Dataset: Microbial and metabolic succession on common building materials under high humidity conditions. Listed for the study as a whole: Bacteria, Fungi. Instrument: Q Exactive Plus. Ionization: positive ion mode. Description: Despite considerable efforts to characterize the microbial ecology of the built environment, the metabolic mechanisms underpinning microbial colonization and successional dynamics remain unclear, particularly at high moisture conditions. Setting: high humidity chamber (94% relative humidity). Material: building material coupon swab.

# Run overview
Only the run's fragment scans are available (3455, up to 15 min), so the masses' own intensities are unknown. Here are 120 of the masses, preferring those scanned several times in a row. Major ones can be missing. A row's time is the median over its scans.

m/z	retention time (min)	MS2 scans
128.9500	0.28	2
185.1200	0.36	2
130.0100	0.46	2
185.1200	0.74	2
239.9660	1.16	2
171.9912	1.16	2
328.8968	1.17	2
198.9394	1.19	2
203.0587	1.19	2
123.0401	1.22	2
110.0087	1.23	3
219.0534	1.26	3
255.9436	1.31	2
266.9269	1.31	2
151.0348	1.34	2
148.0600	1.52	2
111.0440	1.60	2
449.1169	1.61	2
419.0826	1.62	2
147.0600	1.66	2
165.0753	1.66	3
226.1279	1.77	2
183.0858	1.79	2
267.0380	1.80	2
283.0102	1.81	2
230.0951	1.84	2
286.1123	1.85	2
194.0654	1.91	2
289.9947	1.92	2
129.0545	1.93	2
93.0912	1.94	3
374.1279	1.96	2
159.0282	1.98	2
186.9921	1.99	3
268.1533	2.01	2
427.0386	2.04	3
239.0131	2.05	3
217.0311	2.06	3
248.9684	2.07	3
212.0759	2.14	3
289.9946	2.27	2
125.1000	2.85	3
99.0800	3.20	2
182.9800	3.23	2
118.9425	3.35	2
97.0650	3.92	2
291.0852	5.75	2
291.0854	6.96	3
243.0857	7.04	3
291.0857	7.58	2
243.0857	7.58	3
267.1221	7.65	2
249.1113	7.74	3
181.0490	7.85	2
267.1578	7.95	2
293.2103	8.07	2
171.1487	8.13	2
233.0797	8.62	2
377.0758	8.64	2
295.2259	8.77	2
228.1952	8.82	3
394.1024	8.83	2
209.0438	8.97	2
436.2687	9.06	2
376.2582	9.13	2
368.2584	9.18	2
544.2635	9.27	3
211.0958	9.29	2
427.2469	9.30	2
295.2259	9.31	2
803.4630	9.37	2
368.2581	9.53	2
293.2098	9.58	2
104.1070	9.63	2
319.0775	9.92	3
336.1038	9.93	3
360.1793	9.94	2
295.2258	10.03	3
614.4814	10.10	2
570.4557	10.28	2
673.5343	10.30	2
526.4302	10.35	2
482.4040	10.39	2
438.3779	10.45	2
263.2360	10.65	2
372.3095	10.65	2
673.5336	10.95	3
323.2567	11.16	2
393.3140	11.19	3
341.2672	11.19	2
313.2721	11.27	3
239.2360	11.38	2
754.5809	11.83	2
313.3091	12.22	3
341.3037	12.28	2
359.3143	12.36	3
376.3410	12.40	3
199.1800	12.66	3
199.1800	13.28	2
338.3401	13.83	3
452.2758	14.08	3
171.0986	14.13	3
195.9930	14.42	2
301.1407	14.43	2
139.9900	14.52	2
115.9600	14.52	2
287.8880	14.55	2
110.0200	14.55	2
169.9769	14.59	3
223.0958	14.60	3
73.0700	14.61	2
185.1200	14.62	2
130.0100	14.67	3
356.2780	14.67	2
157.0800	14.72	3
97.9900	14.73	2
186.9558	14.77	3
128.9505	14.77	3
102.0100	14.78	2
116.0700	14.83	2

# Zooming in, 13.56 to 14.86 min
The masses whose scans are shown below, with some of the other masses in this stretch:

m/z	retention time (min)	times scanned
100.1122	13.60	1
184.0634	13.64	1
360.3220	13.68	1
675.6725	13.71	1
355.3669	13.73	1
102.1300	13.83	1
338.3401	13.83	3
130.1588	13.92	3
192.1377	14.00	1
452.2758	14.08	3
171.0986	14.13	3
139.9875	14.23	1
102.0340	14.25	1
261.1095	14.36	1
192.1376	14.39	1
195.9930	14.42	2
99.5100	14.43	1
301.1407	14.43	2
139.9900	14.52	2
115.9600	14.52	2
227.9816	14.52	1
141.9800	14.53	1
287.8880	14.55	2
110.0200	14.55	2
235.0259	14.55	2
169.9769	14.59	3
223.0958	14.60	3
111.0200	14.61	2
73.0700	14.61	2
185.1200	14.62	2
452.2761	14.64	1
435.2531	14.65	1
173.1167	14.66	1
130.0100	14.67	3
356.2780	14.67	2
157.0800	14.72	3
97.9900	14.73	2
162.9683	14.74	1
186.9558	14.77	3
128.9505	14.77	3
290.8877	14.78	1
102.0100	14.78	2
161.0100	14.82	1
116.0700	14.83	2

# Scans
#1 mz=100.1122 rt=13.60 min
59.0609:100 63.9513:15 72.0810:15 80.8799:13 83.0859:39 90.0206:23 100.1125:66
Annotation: Ion formula probably C6H14N+.

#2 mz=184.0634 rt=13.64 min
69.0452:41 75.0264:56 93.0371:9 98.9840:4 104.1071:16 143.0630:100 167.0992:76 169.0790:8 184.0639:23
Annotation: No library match. No confident formula. Losses from the precursor: SO3 to 104.1071. By mass alone: 104.1071 C5H14NO+, 69.0452 C3H5N2+. Often a marker: 104.1071 (choline); isomers are possible.

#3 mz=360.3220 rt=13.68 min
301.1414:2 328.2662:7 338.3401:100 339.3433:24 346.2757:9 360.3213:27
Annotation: Ion formula probably C22H43NNaO+. This ion alone may not settle the call. Much of the strong signal is not assigned to this ion.

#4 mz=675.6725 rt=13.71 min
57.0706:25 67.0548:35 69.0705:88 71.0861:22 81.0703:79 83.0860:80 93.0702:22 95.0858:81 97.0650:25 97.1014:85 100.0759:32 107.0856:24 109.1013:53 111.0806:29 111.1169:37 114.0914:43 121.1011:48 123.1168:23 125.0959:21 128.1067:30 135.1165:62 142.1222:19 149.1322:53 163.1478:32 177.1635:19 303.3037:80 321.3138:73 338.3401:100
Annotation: Ion formula C44H87N2O2+; adduct and structure open. Confidence 0.99. Class: Fatty Acyls.

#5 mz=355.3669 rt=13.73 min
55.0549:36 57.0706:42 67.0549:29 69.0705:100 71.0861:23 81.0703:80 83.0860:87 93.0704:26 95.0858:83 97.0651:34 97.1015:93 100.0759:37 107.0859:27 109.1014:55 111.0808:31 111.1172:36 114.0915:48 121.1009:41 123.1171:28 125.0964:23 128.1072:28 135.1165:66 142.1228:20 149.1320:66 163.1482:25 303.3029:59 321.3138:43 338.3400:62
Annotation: A weak lead: FA 22:1 amide, C22H43NO, [M+NH4]+. Confidence 0.60.

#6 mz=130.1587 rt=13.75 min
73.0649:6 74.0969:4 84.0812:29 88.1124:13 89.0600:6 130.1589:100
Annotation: Ion formula C8H20N+; adduct and structure open.

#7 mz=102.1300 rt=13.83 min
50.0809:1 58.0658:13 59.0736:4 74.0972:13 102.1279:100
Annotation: Likely formula C6H15N ([M+H]+, ion C6H16N+). Confidence 0.90. Class: Organonitrogen compounds.
Candidates for C6H15N [M+H]+, with the chance of each:
  32% Triethylamine, CCN(CC)CC
  23% hexylamine, CCCCCCN
  45% something else

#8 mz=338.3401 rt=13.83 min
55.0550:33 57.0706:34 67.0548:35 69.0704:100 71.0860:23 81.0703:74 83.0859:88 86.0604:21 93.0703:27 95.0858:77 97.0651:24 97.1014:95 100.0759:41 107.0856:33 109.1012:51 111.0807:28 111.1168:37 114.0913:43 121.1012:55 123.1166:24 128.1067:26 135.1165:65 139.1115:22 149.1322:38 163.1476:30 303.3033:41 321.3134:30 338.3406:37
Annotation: Fragment formulas: 97.1014 C7H13+, 83.0859 C6H11+, 69.0704 C5H9+. Ion formula C22H44NO+; adduct and structure open. Confidence 1.00. Class: Fatty Acyls.

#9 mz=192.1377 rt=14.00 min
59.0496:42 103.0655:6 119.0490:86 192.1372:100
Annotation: Ion formula C12H18NO+; adduct and structure open. Confidence 1.00. Class: Benzene and substituted derivatives.

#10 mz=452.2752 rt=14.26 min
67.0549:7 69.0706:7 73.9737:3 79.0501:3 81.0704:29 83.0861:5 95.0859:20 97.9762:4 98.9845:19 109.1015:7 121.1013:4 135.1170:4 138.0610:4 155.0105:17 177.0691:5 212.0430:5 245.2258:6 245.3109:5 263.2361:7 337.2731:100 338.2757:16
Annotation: Ion formula C21H43NO7P+; adduct and structure open. Confidence 0.98. Class: Glycerophospholipids.

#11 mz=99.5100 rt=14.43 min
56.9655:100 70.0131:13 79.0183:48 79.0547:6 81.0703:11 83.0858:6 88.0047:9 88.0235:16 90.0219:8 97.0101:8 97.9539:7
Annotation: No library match. No confident formula.

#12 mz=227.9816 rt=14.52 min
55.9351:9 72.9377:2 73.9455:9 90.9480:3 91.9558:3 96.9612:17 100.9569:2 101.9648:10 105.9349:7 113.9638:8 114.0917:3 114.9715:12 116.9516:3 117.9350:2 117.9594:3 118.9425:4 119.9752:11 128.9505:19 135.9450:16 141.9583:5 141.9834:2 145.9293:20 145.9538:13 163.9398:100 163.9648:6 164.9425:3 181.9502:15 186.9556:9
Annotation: Likely inorganic or metal-containing ion. Confidence 0.80.

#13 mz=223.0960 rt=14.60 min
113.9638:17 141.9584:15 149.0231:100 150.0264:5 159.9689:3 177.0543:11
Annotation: [M+H]+ of C12H14O4: Diethyl phthalate, CCOC(=O)c1ccccc1C(=O)OCC. Confidence 0.95. Class: Benzene and substituted derivatives.
Candidates for C12H14O4 [M+H]+, with the chance of each:
  95% Diethyl phthalate, CCOC(=O)c1ccccc1C(=O)OCC
  5% something else

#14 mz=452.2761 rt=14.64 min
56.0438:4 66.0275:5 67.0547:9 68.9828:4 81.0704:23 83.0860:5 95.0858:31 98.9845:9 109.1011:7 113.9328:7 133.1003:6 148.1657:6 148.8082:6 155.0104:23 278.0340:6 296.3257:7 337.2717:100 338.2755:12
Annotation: Ion formula C21H43NO7P+; adduct and structure open. This scan alone may not settle the call.

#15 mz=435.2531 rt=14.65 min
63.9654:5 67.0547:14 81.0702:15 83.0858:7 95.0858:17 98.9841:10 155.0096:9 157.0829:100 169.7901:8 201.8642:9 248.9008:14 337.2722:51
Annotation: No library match. No confident formula. By mass alone: 95.0858 C7H11+, 83.0858 C6H11+, 81.0702 C6H9+, 67.0547 C5H7+.

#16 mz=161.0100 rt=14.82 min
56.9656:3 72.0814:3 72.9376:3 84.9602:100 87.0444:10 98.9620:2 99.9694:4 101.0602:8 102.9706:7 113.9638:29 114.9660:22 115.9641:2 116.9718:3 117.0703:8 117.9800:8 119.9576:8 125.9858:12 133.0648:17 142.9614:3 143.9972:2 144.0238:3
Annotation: Likely inorganic or metal-containing ion. Confidence 0.80.

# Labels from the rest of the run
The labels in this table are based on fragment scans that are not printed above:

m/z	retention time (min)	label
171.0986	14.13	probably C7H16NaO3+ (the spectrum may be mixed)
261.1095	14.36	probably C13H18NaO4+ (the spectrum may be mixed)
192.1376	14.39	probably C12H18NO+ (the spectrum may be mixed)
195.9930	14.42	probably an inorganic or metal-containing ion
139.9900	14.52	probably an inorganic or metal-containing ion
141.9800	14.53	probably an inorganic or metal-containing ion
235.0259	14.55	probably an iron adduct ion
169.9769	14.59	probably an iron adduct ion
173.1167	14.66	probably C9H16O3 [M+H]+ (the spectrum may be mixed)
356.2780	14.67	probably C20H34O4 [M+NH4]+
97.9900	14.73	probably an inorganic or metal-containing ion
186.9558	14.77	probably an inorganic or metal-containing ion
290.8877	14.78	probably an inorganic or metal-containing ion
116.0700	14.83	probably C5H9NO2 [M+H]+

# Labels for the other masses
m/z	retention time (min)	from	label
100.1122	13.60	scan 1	tentatively C6H14N+
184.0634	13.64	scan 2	not assigned
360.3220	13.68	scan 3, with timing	probably [M+Na]+ of the molecule that gives 355.3669 (tentatively FA 22:1 amide), usually a lab contaminant
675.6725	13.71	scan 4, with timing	probably [2M+H]+ of the molecule that gives 355.3669 (tentatively FA 22:1 amide), usually a lab contaminant
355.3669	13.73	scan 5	tentatively FA 22:1 amide, C22H43NO [M+NH4]+, usually a lab contaminant
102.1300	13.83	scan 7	probably C6H15N [M+H]+
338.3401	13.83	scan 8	C22H44NO+
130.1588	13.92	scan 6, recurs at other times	probably C8H20N+ (perhaps background, or a peak's tail)
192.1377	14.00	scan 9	C12H18NO+
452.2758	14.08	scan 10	C21H43NO7P+
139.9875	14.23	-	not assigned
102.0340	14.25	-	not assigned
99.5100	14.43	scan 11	not assigned
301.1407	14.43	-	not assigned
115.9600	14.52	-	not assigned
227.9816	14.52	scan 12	probably an inorganic or metal-containing ion
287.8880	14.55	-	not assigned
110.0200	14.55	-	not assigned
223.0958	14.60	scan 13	Diethyl phthalate, C12H14O4 [M+H]+, usually a lab contaminant
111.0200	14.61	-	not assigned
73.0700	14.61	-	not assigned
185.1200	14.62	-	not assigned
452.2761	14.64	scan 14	probably C21H43NO7P+
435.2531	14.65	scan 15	not assigned
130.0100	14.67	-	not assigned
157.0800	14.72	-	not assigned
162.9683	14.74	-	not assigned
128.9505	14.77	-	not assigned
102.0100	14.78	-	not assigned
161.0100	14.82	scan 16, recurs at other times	probably an inorganic or metal-containing ion (perhaps background, or a peak's tail)

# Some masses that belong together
- At 13.73 min, 3 masses probably come from one molecule, tentatively FA 22:1 amide (C22H43NO), usually a lab contaminant: 355.3669 [M+NH4]+, 360.3220 [M+Na]+ and 675.6725 [2M+H]+.